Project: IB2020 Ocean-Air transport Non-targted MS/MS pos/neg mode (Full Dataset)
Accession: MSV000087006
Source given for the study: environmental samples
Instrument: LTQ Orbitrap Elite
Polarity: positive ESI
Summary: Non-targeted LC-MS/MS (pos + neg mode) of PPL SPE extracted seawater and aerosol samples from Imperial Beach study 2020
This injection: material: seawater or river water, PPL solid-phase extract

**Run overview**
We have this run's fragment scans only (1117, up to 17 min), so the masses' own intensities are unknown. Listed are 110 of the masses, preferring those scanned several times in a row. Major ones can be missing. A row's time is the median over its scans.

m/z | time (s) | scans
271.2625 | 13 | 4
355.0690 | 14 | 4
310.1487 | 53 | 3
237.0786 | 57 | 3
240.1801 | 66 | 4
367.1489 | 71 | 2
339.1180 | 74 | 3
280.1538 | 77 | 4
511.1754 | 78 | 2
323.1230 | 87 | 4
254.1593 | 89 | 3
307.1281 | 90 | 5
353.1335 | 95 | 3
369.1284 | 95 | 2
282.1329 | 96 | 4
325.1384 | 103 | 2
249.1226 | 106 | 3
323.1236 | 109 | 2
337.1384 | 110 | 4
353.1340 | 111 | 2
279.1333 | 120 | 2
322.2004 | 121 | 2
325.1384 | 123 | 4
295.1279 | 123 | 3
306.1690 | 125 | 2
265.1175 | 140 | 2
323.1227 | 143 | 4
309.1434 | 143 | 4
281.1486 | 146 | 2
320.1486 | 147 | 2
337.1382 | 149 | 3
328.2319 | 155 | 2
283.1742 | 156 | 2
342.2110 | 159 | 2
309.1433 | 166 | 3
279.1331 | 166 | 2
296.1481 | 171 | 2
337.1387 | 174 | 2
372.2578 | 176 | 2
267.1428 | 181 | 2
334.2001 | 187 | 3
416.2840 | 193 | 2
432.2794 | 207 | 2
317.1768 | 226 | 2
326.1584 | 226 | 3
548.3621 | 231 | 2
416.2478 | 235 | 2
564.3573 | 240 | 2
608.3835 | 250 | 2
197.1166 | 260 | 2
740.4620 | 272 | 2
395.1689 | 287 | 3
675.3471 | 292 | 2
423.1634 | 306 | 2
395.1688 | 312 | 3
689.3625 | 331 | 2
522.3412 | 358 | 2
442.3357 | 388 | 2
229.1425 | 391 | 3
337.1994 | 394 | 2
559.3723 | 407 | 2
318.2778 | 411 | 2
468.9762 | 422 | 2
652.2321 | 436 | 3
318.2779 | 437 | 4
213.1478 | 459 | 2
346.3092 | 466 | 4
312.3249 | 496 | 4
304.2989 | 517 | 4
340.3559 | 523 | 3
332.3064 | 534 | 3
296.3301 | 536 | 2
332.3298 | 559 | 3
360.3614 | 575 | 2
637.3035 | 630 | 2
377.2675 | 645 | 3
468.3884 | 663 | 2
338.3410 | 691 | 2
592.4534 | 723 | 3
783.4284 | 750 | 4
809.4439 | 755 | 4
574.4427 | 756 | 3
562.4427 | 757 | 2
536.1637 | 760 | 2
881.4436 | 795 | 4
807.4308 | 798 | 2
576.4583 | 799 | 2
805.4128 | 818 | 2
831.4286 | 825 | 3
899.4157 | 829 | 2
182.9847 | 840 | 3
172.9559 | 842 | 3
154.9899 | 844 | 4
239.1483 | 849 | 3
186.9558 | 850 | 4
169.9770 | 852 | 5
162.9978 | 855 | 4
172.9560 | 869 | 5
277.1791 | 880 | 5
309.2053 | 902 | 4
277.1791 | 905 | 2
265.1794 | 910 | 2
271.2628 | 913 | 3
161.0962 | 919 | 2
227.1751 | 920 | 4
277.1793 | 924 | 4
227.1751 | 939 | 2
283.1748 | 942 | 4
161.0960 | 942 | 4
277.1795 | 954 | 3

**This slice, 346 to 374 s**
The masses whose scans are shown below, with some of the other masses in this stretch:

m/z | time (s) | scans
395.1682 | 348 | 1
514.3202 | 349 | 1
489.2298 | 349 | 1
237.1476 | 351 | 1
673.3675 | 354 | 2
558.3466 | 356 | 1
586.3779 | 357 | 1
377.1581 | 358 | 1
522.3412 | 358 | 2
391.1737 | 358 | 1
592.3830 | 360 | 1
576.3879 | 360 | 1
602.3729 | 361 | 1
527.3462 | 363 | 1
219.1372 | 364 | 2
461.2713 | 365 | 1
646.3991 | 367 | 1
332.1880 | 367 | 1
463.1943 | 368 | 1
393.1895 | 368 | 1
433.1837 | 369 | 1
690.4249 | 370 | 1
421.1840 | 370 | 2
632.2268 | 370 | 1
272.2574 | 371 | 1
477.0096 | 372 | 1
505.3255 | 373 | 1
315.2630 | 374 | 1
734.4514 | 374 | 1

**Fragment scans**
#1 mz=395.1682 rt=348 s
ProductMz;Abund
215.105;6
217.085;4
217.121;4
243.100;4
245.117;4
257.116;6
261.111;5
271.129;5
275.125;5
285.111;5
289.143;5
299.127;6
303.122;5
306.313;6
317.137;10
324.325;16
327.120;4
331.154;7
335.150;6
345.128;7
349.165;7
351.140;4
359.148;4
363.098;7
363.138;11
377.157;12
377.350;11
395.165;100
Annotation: The ion is C20H27O8+. This scan alone may not settle the call.

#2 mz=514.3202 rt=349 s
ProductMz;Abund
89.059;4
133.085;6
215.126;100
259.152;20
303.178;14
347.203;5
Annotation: Likely formula C23H44O11 ([M+NH4]+, ion C23H48NO11+). (p = 0.88).
Structure candidates for C23H44O11 [M+NH4]+, most likely first: O=C(O)CCCCCCCC(=O)OCCOCCOCCOCCOCCOCCOCCO (in silico): 15%; O=C(CCCCCCCC(=O)OCCOCCOCCOCCO)OCCOCCOCCO (in silico): 7%; none of these: 78%
Peak assignments: 259.152 C13H23O5+; 215.126 C11H19O4+; 133.085 C6H13O3+; 89.059 C4H9O2+

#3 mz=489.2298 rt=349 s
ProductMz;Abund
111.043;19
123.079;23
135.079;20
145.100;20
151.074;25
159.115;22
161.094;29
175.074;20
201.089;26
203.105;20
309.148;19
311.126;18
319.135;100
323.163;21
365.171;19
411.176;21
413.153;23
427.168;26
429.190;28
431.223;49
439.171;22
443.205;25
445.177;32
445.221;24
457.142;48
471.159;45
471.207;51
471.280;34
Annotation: Small ions: 159.115 C12H15+, 145.100 C11H13+, 135.079 C9H11O+, 123.079 C8H11O+, 111.043 C6H7O2+. No confident formula. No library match.

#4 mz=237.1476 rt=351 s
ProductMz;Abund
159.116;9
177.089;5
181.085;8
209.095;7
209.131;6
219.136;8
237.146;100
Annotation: The ion is C14H21O3+. (p = 0.98).
Structure candidates for C14H20O3 [M+H]+, most likely first: COC1=C2C3CCC(C)C3(O)CC2(C)CC1=O: 14%; Rhodocorane I, CC1=CC(=C2C(C)CCC2C(C)CO)OC1=O: 11%; CC(=O)C=CC1=C(C)C2CCC(C)C2C(O)O1: 5%; none of these: 70%
Peak assignments: 237.146 C14H21O3+ precursor; 219.136 C14H19O2+; 181.085 C10H13O3+; 177.089 C11H13O2+; 159.116 C12H15+

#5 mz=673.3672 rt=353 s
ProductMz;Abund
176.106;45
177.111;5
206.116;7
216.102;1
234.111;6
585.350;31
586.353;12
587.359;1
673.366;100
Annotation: Tentative formulas, best first: C36H53N2O10+, score 0.31. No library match.

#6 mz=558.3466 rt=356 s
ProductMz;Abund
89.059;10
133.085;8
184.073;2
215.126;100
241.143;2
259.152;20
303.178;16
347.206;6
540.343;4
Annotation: Likely formula C25H48O12 ([M+NH4]+, ion C25H52NO12+). (p = 0.98).
Structure candidates for C25H48O12 [M+NH4]+, most likely first: O=C(O)CCCCCCCC(=O)OCCOCCOCCOCCOCCOCCOCCOCCO (in silico): 13%; O=C(CCCCCCCC(=O)OCCOCCOCCOCCO)OCCOCCOCCOCCO (in silico): 9%; none of these: 78%
Peak assignments: 303.178 C15H27O6+; 259.152 C13H23O5+; 215.126 C11H19O4+; 133.085 C6H13O3+; 89.059 C4H9O2+

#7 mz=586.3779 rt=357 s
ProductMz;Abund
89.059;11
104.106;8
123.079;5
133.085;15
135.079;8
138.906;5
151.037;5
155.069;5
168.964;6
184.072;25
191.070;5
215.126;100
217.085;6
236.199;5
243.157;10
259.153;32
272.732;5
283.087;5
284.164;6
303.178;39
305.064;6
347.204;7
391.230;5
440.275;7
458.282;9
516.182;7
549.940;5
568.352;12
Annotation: Likely formula C27H52O12 ([M+NH4]+, ion C27H56NO12+). This scan alone may not settle the call. (p = 0.89).
Peak assignments: 303.178 C15H27O6+; 259.153 C13H23O5+; 243.157 C13H23O4+; 236.199 C15H26NO+; 217.085 C13H13O3+; 215.126 C11H19O4+; 155.069 C8H11O3+; 135.079 C9H11O+; 133.085 C6H13O3+; 123.079 C8H11O+; 89.059 C4H9O2+

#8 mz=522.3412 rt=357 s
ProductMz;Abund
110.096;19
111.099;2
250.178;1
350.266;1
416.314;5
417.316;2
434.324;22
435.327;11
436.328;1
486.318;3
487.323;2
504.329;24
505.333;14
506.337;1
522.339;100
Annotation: Best ion formula, uncertain: C29H48NO7+. (p = 0.70).
Peak assignments: 522.339 C29H48NO7+ precursor; 504.329 C29H46NO6+; 486.318 C29H44NO5+; 434.324 C26H44NO4+; 416.314 C26H42NO3+; 110.096 C7H12N+

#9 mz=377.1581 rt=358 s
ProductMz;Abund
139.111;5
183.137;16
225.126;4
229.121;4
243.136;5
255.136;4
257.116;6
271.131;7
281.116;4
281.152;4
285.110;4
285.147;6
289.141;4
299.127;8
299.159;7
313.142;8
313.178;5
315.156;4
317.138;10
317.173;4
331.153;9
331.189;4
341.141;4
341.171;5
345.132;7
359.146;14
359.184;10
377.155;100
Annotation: Likely formula C20H24O7 ([M+H]+, ion C20H25O7+). (p = 0.79).
Peak assignments: 377.155 C20H25O7+ precursor; 359.146 C20H23O6+; 345.132 C19H21O6+; 331.153 C19H23O5+; 315.156 C19H23O4+; 313.142 C19H21O4+; 299.127 C18H19O4+; 289.141 C17H21O4+; 285.147 C18H21O3+; 285.110 C17H17O4+; 281.152 C19H21O2+; 281.116 C18H17O3+; 271.131 C17H19O3+; 257.116 C16H17O3+; 255.136 C17H19O2+; 243.136 C16H19O2+; 229.121 C15H17O2+; 225.126 C16H17O+; 183.137 C11H19O2+; 139.111 C9H15O+

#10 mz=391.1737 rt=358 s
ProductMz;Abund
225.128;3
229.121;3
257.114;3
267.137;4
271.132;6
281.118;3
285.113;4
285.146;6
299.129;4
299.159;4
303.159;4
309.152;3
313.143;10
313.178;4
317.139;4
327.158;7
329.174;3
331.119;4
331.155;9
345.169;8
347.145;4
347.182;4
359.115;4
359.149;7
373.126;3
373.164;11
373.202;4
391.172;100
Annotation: The ion is C21H27O7+. This scan alone may not settle the call.

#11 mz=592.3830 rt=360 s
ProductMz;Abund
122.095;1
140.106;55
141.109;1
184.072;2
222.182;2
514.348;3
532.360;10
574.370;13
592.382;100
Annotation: The ion is C33H54NO8+. (p = 0.91).
Peak assignments: 592.382 C33H54NO8+ precursor; 574.370 C33H52NO7+; 532.360 C31H50NO6+; 514.348 C31H48NO5+; 140.106 C8H14NO+

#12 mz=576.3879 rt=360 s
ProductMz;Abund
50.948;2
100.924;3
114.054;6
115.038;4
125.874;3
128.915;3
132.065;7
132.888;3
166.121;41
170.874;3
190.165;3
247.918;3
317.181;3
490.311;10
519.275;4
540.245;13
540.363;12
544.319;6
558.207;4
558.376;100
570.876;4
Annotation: Best ion formula, uncertain: C33H54NO7+. (p = 0.76).
Peak assignments: 558.376 C33H52NO6+; 540.363 C33H50NO5+; 166.121 C10H16NO+; 132.065 C5H10NO3+; 114.054 C5H8NO2+

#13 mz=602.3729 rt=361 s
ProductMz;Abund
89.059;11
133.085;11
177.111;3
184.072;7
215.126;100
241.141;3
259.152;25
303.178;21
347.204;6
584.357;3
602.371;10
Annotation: Likely formula C27H52O13 ([M+NH4]+, ion C27H56NO13+). (p = 0.97).
Structure candidates for C27H52O13 [M+NH4]+, most likely first: O=C(O)CCCCCCCC(=O)OCCOCCOCCOCCOCCOCCOCCOCCOCCO (in silico): 15%; O=C(CCCCCCCC(=O)OCCOCCOCCOCCOCCO)OCCOCCOCCOCCO (in silico): 7%; none of these: 78%
Peak assignments: 602.371 C27H56NO13+ precursor; 303.178 C15H27O6+; 259.152 C13H23O5+; 215.126 C11H19O4+; 133.085 C6H13O3+; 89.059 C4H9O2+

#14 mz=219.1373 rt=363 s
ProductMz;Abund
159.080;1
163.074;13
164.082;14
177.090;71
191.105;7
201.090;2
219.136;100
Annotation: The ion is C14H19O2+. (p = 0.99).
Peak assignments: 219.136 C14H19O2+ precursor; 191.105 C12H15O2+; 177.090 C11H13O2+; 164.082 C10H12O2+•; 163.074 C10H11O2+

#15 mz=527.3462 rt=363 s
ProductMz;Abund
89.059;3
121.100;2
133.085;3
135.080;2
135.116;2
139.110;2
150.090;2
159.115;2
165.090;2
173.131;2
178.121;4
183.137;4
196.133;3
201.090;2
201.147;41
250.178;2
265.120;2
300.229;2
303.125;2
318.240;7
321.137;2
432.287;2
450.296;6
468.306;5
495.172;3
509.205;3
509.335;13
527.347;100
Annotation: Best ion formula, uncertain: C31H47N2O5+. (p = 0.83).
Peak assignments: 527.347 C31H47N2O5+ precursor; 509.335 C31H45N2O4+; 450.296 C29H40NO3+; 432.287 C29H38NO2+; 318.240 C20H32NO2+; 265.120 C18H17O2+; 201.147 C11H21O3+; 201.090 C13H13O2+; 196.133 C11H18NO2+; 183.137 C11H19O2+; 178.121 C11H16NO+; 173.131 C13H17+; 165.090 C10H13O2+; 150.090 C9H12NO+; 139.110 C9H15O+; 135.116 C10H15+; 135.080 C9H11O+

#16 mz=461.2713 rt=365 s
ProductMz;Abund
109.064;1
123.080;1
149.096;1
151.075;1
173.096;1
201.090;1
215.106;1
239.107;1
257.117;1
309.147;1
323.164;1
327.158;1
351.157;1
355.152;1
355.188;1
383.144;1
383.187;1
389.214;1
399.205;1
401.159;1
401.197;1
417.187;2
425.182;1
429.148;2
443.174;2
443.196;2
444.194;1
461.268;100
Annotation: The ion is C21H42NaO9+. This ion alone may not settle the call.

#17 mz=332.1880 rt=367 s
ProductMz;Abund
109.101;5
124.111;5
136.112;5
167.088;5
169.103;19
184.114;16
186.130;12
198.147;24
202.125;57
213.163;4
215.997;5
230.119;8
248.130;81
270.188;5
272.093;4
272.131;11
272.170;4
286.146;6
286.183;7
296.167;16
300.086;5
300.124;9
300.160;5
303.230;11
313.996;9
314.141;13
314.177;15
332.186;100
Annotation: Likely formula C16H29NO4S ([M+H]+, ion C16H30NO4S+). (p = 0.88).
Peak assignments: 332.186 C16H30NO4S+ precursor; 314.177 C16H28NO3S+; 300.160 C15H26NO3S+; 296.167 C16H26NO2S+; 270.188 C15H28NOS+; 248.130 C11H22NO3S+; 230.119 C11H20NO2S+; 202.125 C10H20NOS+; 198.147 C11H20NO2+; 186.130 C10H20NS+; 184.114 C10H18NS+; 169.103 C10H17S+; 167.088 C10H15S+; 136.112 C9H14N+; 124.111 C8H14N+; 109.101 C8H13+

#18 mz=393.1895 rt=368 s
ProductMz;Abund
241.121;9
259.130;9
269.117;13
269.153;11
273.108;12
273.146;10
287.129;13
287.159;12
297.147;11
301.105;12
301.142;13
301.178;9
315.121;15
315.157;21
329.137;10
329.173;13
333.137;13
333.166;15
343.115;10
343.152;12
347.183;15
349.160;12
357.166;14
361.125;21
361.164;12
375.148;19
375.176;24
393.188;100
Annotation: Likely formula C21H28O7 ([M+H]+, ion C21H29O7+). (p = 0.78).
Peak assignments: 393.188 C21H29O7+ precursor; 375.176 C21H27O6+; 357.166 C21H25O5+; 347.183 C20H27O5+; 343.152 C20H23O5+; 333.166 C19H25O5+; 329.173 C20H25O4+; 329.137 C19H21O5+; 315.157 C19H23O4+; 315.121 C18H19O5+; 301.178 C19H25O3+; 301.142 C18H21O4+; 297.147 C19H21O3+; 269.153 C18H21O2+; 241.121 C16H17O2+

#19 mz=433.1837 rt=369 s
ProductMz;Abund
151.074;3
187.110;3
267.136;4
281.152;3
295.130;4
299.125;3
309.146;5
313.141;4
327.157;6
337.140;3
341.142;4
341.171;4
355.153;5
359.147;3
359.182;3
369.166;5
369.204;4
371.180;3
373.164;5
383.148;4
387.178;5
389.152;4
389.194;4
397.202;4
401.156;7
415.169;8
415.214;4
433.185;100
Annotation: Likely formula C23H28O8 ([M+H]+, ion C23H29O8+). (p = 0.71).
Peak assignments: 433.185 C23H29O8+ precursor; 401.156 C22H25O7+; 389.194 C22H29O6+; 387.178 C22H27O6+; 369.166 C22H25O5+; 359.182 C21H27O5+; 359.147 C20H23O6+; 355.153 C21H23O5+; 341.171 C21H25O4+; 337.140 C21H21O4+; 327.157 C20H23O4+; 313.141 C19H21O4+; 309.146 C20H21O3+; 299.125 C18H19O4+; 295.130 C19H19O3+; 281.152 C19H21O2+; 267.136 C18H19O2+; 187.110 C13H15O+; 151.074 C9H11O2+

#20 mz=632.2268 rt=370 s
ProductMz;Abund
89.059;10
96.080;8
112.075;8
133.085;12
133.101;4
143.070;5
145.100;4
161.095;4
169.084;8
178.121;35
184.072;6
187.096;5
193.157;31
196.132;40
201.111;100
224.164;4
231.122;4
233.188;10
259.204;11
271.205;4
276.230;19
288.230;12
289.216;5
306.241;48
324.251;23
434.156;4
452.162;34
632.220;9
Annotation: Precursor loses C6H12O6 to 452.162. Small ions: 133.085 C6H13O3+, 112.075 C6H10NO+, 96.080 C6H10N+, 89.059 C4H9O2+. Tentative formulas, best first: C38H34NO8+, score 0.25. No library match.

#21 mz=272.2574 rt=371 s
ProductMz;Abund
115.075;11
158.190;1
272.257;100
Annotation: The ion is C16H34NO2+. (p = 1.00).
Peak assignments: 272.257 C16H34NO2+ precursor; 158.190 C10H24N+; 115.075 C6H11O2+

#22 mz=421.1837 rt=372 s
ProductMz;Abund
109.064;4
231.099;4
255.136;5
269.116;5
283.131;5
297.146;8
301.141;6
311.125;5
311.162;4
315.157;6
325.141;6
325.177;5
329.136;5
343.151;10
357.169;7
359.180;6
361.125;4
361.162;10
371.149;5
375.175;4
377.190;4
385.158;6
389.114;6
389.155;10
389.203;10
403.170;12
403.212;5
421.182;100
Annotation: Best ion formula, uncertain: C22H29O8+. (p = 0.87).
Peak assignments: 421.182 C22H29O8+ precursor; 361.162 C20H25O6+; 361.125 C19H21O7+; 343.151 C20H23O5+; 329.136 C19H21O5+; 325.177 C21H25O3+; 325.141 C20H21O4+; 315.157 C19H23O4+; 311.162 C20H23O3+; 311.125 C19H19O4+; 301.141 C18H21O4+; 297.146 C19H21O3+; 283.131 C18H19O3+; 269.116 C17H17O3+; 255.136 C17H19O2+; 109.064 C7H9O+

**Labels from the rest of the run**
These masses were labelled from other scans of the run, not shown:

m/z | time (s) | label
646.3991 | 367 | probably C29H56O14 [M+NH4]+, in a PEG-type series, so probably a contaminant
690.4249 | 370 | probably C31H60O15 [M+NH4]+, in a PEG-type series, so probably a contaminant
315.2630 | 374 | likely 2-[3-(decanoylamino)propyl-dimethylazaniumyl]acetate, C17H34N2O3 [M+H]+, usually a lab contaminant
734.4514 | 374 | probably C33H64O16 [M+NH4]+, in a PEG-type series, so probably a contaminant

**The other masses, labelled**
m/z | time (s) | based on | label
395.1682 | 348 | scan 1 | probably C20H27O8+
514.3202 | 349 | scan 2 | probably C23H44O11 [M+NH4]+, in a PEG-type series, so probably a contaminant
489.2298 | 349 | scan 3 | unassigned
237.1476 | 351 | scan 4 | C14H21O3+
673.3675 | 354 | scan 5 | unassigned
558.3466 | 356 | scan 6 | probably C25H48O12 [M+NH4]+, in a PEG-type series, so probably a contaminant
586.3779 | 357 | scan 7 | probably C27H52O12 [M+NH4]+
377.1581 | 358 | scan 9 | probably C20H24O7 [M+H]+
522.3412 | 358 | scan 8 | tentatively C29H48NO7+
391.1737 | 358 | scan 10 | probably C21H27O7+
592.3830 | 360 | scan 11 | C33H54NO8+
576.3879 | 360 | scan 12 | tentatively C33H54NO7+
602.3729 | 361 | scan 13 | probably C27H52O13 [M+NH4]+, in a PEG-type series, so probably a contaminant
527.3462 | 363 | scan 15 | tentatively C31H47N2O5+
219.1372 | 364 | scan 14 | C14H19O2+
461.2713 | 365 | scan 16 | probably C21H42NaO9+
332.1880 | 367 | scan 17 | probably C16H29NO4S [M+H]+
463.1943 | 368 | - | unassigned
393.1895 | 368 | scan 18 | probably C21H28O7 [M+H]+
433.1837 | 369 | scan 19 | probably C23H28O8 [M+H]+
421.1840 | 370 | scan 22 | tentatively C22H29O8+
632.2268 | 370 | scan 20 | unassigned
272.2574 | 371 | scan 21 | C16H34NO2+
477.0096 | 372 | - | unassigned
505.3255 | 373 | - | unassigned